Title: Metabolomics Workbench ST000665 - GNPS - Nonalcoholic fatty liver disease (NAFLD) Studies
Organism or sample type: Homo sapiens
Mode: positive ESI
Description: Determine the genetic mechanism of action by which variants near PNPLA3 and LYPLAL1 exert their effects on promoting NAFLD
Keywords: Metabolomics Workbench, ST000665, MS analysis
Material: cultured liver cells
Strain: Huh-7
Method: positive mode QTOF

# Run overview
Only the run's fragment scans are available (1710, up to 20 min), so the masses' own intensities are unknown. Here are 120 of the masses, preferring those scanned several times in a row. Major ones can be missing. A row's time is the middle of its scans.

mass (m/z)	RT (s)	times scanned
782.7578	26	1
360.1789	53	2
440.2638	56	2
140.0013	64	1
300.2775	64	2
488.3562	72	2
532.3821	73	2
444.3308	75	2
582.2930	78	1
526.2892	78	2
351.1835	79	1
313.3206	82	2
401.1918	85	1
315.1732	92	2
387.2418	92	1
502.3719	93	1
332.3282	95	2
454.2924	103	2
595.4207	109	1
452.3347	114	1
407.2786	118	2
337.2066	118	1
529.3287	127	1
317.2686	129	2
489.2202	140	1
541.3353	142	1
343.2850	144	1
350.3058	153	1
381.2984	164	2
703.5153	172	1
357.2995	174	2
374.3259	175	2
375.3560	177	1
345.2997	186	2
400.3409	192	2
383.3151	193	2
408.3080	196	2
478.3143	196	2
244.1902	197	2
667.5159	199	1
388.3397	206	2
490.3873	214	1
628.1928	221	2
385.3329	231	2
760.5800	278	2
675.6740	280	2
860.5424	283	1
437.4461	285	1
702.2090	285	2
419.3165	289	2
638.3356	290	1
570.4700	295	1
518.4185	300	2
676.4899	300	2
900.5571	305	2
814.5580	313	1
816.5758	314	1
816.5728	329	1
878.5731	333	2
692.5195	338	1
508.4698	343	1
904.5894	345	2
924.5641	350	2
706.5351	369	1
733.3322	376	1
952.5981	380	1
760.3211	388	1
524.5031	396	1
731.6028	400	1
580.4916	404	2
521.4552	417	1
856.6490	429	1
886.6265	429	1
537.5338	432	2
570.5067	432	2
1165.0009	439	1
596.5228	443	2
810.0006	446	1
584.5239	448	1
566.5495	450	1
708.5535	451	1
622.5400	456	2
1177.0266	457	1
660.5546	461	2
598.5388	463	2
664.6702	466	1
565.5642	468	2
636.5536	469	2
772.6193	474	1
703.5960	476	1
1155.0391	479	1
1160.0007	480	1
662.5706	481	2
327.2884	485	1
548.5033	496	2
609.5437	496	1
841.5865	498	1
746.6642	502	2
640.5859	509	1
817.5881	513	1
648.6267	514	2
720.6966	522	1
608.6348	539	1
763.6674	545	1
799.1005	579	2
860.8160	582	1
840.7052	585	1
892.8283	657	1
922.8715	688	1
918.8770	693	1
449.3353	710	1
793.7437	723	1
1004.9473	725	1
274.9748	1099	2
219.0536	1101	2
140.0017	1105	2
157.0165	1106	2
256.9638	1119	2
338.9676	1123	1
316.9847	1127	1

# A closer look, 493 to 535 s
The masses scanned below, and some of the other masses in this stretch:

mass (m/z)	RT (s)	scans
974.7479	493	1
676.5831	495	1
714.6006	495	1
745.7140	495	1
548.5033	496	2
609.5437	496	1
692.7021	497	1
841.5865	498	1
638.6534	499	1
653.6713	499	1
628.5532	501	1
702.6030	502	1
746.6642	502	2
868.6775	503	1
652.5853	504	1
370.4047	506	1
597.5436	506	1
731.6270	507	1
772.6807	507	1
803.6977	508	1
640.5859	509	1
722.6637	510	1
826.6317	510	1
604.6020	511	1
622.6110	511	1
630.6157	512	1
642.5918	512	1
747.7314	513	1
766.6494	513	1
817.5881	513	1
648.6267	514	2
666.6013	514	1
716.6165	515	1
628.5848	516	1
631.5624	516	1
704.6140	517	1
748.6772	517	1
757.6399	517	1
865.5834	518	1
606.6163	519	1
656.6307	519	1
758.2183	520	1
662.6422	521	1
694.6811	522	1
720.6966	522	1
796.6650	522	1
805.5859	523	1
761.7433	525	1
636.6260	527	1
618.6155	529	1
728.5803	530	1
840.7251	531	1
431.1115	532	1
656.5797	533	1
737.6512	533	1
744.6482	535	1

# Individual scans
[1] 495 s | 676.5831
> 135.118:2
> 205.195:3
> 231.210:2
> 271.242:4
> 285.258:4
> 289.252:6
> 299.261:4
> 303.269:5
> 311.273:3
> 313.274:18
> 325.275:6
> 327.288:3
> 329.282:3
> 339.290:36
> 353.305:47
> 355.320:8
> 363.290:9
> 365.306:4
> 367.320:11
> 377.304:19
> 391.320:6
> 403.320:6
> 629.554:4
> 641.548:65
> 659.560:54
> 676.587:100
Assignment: diacylglycerol; DG 39:4; C42H74O5; [M+NH4]+.
Fragment ions:
- m/z 205.195 C15H25+
- m/z 271.242 C20H31+
- m/z 285.258 C21H33+
- m/z 289.252 C20H33O+
- m/z 303.269 C21H35O+
- m/z 311.273 C23H35+
- m/z 313.274 C19H37O3+
- m/z 325.275 C20H37O3+
- m/z 327.288 C20H39O3+
- m/z 329.282 C23H37O+
- m/z 339.290 C21H39O3+
- m/z 353.305 C22H41O3+
- m/z 355.320 C22H43O3+
- m/z 363.290 C23H39O3+
- m/z 365.306 C23H41O3+
- m/z 367.320 C23H43O3+
- m/z 377.304 C24H41O3+
- m/z 391.320 C25H43O3+
- m/z 403.320 C26H43O3+
- m/z 629.554 C41H73O4+
- m/z 641.548 C42H73O4+
- m/z 659.560 C42H75O5+
- m/z 676.587 precursor

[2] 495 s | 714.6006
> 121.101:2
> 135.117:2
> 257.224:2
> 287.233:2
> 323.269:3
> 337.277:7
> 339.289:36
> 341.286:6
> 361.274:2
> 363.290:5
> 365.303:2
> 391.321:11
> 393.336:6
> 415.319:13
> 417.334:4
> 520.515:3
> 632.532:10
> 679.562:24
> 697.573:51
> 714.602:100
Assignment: [M+NH4]+ of DG 42:6, C45H76O5 (rule-based lipid annotation).
Fragment ions:
- m/z 337.277 C24H35N+•
- m/z 339.289 C21H39O3+
- m/z 341.286 C24H37O+
- m/z 363.290 C23H39O3+
- m/z 365.303 C23H41O3+
- m/z 391.321 C25H43O3+
- m/z 393.336 C25H45O3+
- m/z 415.319 C27H43O3+
- m/z 417.334 C27H45O3+
- m/z 679.562 C45H75O4+
- m/z 697.573 C45H77O5+
- m/z 714.602 precursor

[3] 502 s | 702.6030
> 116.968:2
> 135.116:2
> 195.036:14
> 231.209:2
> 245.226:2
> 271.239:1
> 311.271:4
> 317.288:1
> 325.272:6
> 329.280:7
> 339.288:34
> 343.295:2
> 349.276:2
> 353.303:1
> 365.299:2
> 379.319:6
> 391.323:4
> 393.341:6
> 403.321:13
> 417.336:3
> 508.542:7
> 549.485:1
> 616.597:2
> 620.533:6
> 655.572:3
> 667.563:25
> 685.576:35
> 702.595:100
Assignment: The ion is best explained as C44H80NO5+.
Fragment ions:
- m/z 135.116 C10H15+
- m/z 231.209 C17H27+
- m/z 245.226 C18H29+
- m/z 311.271 C23H35+
- m/z 325.272 C20H37O3+
- m/z 339.288 C21H39O3+
- m/z 379.319 C24H43O3+
- m/z 403.321 C26H43O3+
- m/z 417.336 C27H45O3+
- m/z 508.542 C34H70NO+
- m/z 620.533 C39H72O5+•
- m/z 667.563 C44H75O4+
- m/z 685.576 C44H77O5+
- m/z 702.595 precursor

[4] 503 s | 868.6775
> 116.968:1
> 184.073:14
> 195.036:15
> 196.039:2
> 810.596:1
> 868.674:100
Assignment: Level 3: PC 42:3 | C50H94NO8P | [M+H]+.
Fragment ions:
- m/z 184.073 C5H15NO4P+
- m/z 810.596 C46H85NO8P+
- m/z 868.674 precursor

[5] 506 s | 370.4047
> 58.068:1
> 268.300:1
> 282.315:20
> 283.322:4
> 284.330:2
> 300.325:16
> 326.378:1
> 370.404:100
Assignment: Composition C24H52NO+; not identified further. Estimated probability 0.99.
Fragment ions:
- m/z 268.300 C18H38N+
- m/z 282.315 C19H40N+
- m/z 284.330 C19H42N+
- m/z 300.325 C19H42NO+
- m/z 326.378 C22H48N+
- m/z 370.404 precursor

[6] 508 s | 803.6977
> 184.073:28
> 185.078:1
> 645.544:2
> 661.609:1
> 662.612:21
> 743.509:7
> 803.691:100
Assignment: sphingomyelin; SM 41:0;O2; C46H95N2O6P; [M+H]+.
Fragment ions:
- m/z 184.073 C5H15NO4P+
- m/z 803.691 precursor

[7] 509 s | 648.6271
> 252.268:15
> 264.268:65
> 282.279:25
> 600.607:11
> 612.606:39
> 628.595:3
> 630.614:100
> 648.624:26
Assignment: Fragments are those of a ceramide. Mass fits Cer 18:1;O2/24:1, C42H81NO3, as [M+H]+.
Fragment ions:
- m/z 252.268 C17H34N+
- m/z 264.268 C18H34N+
- m/z 282.279 C18H36NO+
- m/z 600.607 C41H78NO+
- m/z 612.606 C42H78NO+
- m/z 630.614 C42H80NO2+
- m/z 648.624 precursor

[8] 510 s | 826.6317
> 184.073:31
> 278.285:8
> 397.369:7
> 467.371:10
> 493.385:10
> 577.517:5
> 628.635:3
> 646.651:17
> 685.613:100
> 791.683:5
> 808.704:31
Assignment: Best ion formula, uncertain: C47H89NO8P+. A better scan would help confirm this. Estimated probability 0.73.
Fragment ions:
- m/z 184.073 C5H15NO4P+
- m/z 278.285 C19H36N+
- m/z 397.369 C25H49O3+
- m/z 467.371 C28H51O5+
- m/z 493.385 C30H53O5+
- m/z 577.517 C37H69O4+
- m/z 646.651 C43H84NO2+
- m/z 685.613 C45H81O4+

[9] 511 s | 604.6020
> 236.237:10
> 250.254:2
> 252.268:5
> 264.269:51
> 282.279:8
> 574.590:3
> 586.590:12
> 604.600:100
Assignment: Composition C40H78NO2+; not identified further. Estimated probability 1.00.
Fragment ions:
- m/z 236.237 C16H30N+
- m/z 252.268 C17H34N+
- m/z 264.269 C18H34N+
- m/z 282.279 C18H36NO+
- m/z 574.590 C39H76NO+
- m/z 586.590 C40H76NO+
- m/z 604.600 precursor

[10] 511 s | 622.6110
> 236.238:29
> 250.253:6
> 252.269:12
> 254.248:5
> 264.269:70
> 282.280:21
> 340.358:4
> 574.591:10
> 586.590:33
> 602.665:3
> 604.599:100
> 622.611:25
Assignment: [M+H]+ of Cer 40:1;O2, C40H79NO3 (rule-based lipid annotation). Only the total of carbons and double bonds is known.
Fragment ions:
- m/z 236.238 C16H30N+
- m/z 250.253 C17H32N+
- m/z 252.269 C17H34N+
- m/z 254.248 C16H32NO+
- m/z 264.269 C18H34N+
- m/z 282.280 C18H36NO+
- m/z 340.358 C22H46NO+
- m/z 574.591 C39H76NO+
- m/z 586.590 C40H76NO+
- m/z 604.599 C40H78NO2+
- m/z 622.611 precursor

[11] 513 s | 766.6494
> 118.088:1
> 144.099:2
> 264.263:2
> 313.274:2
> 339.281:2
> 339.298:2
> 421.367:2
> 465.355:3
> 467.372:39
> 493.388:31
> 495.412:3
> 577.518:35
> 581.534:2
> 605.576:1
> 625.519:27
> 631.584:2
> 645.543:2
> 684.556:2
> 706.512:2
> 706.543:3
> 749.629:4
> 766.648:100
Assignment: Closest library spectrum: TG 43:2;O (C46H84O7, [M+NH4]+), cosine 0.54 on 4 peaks; too weak to name it.

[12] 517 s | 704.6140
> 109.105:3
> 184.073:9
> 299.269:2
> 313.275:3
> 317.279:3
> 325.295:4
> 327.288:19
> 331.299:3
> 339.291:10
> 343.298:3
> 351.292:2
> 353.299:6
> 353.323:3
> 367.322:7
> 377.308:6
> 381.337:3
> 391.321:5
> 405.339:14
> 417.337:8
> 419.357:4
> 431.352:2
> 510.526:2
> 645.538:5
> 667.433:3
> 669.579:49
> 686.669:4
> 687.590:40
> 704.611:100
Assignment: diacylglycerol; DG 41:4; C44H78O5; [M+NH4]+.
Fragment ions:
- m/z 313.275 C19H37O3+
- m/z 327.288 C20H39O3+
- m/z 331.299 C23H39O+
- m/z 339.291 C21H39O3+
- m/z 343.298 C24H39O+
- m/z 367.322 C23H43O3+
- m/z 377.308 C27H39N+•
- m/z 381.337 C24H45O3+
- m/z 391.321 C25H43O3+
- m/z 405.339 C26H45O3+
- m/z 417.337 C27H45O3+
- m/z 431.352 C28H47O3+
- m/z 510.526 C33H68NO2+
- m/z 669.579 C44H77O4+
- m/z 687.590 C44H79O5+
- m/z 704.611 precursor

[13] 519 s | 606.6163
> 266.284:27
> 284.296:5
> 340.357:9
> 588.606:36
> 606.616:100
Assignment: Composition C40H80NO2+; not identified further. Estimated probability 1.00.
Fragment ions:
- m/z 266.284 C18H36N+
- m/z 284.296 C18H38NO+
- m/z 340.357 C22H46NO+
- m/z 588.606 C40H78NO+
- m/z 606.616 precursor

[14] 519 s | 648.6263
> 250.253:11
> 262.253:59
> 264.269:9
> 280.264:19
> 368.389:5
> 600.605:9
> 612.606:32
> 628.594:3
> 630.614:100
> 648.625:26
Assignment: Ion C42H82NO3+, likely [M+H]+ of C42H81NO3; structure open. Estimated probability 0.99. Likely class: Sphingolipids.
Fragment ions:
- m/z 250.253 C17H32N+
- m/z 262.253 C18H32N+
- m/z 264.269 C18H34N+
- m/z 280.264 C18H34NO+
- m/z 368.389 C24H50NO+
- m/z 600.605 C41H78NO+
- m/z 612.606 C42H78NO+
- m/z 630.614 C42H80NO2+
- m/z 648.625 precursor

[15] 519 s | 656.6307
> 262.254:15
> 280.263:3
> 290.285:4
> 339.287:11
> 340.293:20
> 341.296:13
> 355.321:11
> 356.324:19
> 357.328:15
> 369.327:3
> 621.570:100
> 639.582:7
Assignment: Composition C44H82NO2+; not identified further. Another ion of the same compound would help confirm this. Much of the strong signal is not assigned to this ion.

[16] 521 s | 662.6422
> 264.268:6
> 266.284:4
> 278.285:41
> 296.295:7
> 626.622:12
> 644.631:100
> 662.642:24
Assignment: Composition C43H84NO3+; not identified further. Estimated probability 1.00. Likely class: Sphingolipids.
Fragment ions:
- m/z 264.268 C18H34N+
- m/z 278.285 C19H36N+
- m/z 296.295 C19H38NO+
- m/z 626.622 C43H80NO+
- m/z 644.631 C43H82NO2+
- m/z 662.642 precursor

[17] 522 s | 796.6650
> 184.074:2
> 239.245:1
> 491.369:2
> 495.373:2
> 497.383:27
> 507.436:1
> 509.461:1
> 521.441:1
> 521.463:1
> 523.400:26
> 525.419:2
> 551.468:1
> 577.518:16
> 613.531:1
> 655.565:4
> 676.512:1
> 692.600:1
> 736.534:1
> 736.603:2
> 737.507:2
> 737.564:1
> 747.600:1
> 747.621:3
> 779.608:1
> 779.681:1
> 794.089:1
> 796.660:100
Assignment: Ion C47H90NO8+, likely [M+NH4]+ of C47H86O8; structure open. Estimated probability 0.93. Likely class: Glycerolipids.
Fragment ions:
- m/z 497.383 C29H53O6+
- m/z 523.400 C31H55O6+
- m/z 577.518 C37H69O4+
- m/z 736.603 C44H82NO7+
- m/z 796.660 precursor
Ranked candidates for C47H86O8 [M+NH4]+:
- CCCCCCCCC=CCCCCCCCC(=O)OCC(COC(=O)CCCCCCCCCCCCCCC)OC(=O)CCCCCCCC(=O)OC (in silico) (0.10)
- CCCCCCCCC=CCCCCCCCC(=O)OC(COC(=O)CCCCCCCCCCCCCCC)COC(=O)CCCCCCCC(=O)OC (in silico) (0.08)
- something else (0.82)

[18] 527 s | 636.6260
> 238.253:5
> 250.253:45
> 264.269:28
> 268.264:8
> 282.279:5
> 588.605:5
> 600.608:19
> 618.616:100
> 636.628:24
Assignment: Composition C41H82NO3+; not identified further. Estimated probability 1.00.
Fragment ions:
- m/z 238.253 C16H32N+
- m/z 250.253 C17H32N+
- m/z 264.269 C18H34N+
- m/z 268.264 C17H34NO+
- m/z 282.279 C18H36NO+
- m/z 588.605 C40H78NO+
- m/z 600.608 C41H78NO+
- m/z 618.616 C41H80NO2+
- m/z 636.628 precursor

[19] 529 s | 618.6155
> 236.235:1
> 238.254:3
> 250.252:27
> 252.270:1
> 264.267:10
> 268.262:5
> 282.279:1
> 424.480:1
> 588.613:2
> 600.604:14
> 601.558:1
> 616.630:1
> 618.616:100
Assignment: Composition C41H80NO2+; not identified further. Estimated probability 0.99. Likely class: Sphingolipids.
Fragment ions:
- m/z 238.254 C16H32N+
- m/z 250.252 C17H32N+
- m/z 252.270 C17H34N+
- m/z 264.267 C18H34N+
- m/z 268.262 C17H34NO+
- m/z 282.279 C18H36NO+
- m/z 600.604 C41H78NO+
- m/z 618.616 precursor

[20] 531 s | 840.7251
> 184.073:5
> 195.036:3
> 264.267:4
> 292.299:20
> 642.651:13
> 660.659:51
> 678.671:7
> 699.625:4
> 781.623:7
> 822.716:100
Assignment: Ion C50H98NO8+, likely [M+H]+ of C50H97NO8; structure open. Estimated probability 0.99.
Fragment ions:
- m/z 292.299 C20H38N+
- m/z 642.651 C44H84NO+
- m/z 660.659 C48H84+•
- m/z 678.671 C44H88NO3+
- m/z 822.716 C50H96NO7+

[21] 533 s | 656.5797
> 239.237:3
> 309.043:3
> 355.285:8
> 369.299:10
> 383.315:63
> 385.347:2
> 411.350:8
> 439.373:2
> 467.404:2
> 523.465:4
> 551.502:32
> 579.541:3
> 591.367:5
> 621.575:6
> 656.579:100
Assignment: Ion C39H78NO6+, likely [M+NH4]+ of C39H74O6; structure open. Estimated probability 0.96. Likely class: Glycerolipids.
Fragment ions:
- m/z 239.237 C16H31O+
- m/z 355.285 C21H39O4+
- m/z 369.299 C22H41O4+
- m/z 383.315 C23H43O4+
- m/z 411.350 C25H47O4+
- m/z 551.502 C35H67O4+
- m/z 656.579 precursor

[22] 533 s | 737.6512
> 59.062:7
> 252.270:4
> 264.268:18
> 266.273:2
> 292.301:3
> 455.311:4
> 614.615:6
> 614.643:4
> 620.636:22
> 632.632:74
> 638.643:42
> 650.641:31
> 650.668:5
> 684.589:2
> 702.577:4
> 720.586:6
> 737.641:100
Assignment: Candidate ion formulas, none certain: C48H85N2O3+ 0.10.

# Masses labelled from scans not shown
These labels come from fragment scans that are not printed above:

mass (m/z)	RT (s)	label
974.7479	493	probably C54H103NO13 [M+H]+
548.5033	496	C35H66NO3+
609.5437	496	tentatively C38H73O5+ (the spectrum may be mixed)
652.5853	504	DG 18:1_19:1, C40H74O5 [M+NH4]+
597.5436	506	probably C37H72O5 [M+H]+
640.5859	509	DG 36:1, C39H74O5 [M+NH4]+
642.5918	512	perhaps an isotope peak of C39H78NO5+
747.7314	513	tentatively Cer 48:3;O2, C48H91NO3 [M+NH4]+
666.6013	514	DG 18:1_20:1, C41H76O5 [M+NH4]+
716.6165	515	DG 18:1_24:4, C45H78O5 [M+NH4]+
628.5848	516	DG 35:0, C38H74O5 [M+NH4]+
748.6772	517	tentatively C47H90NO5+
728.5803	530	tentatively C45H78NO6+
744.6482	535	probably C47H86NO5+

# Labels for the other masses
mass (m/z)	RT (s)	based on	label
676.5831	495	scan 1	DG 39:4, C42H74O5 [M+NH4]+
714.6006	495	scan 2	DG 42:6, C45H76O5 [M+NH4]+
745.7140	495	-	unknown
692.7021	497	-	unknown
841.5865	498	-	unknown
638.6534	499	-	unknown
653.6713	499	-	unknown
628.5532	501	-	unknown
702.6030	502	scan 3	C44H80NO5+
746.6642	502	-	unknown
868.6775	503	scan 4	PC 42:3, C50H94NO8P [M+H]+
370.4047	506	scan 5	C24H52NO+
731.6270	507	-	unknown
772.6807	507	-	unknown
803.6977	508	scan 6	SM 41:0;O2, C46H95N2O6P [M+H]+
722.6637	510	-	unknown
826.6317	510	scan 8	tentatively C47H89NO8P+
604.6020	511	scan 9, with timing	probably [M+H-H2O]+ of the molecule that gives 622.6110 (Cer 40:1;O2)
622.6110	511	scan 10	Cer 40:1;O2, C40H79NO3 [M+H]+
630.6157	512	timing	probably [M+H-H2O]+ of the molecule that gives 648.6267 (Cer 18:1;O2/24:1)
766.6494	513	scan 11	unknown
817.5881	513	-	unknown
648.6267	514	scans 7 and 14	Cer 18:1;O2/24:1, C42H81NO3 [M+H]+
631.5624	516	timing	probably [M+H-H2O]+ of the molecule that gives 666.6013 (DG 18:1_20:1)
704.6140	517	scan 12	DG 41:4, C44H78O5 [M+NH4]+
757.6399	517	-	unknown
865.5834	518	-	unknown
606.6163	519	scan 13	C40H80NO2+
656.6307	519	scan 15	probably C44H82NO2+ (the spectrum may be mixed)
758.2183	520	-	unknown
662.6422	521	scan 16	C43H84NO3+
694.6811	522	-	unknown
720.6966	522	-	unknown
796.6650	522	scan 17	probably C47H86O8 [M+NH4]+
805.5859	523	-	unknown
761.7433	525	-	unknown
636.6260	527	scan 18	C41H82NO3+
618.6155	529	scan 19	C41H80NO2+
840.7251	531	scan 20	probably C50H97NO8 [M+H]+
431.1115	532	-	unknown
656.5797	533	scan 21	probably C39H74O6 [M+NH4]+
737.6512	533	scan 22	unknown

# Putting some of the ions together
- At 511 s, 2 masses probably come from one molecule, Cer 40:1;O2 (C40H79NO3): 622.6110 [M+H]+ and 604.6020 [M+H-H2O]+.
- At 514 s, 2 masses probably come from one molecule, Cer 18:1;O2/24:1 (C42H81NO3): 648.6267 [M+H]+ and 630.6157 [M+H-H2O]+.
- At 514 s, 2 masses probably come from one molecule, DG 18:1_20:1 (C41H76O5): 666.6013 [M+NH4]+ and 631.5624 [M+H-H2O]+.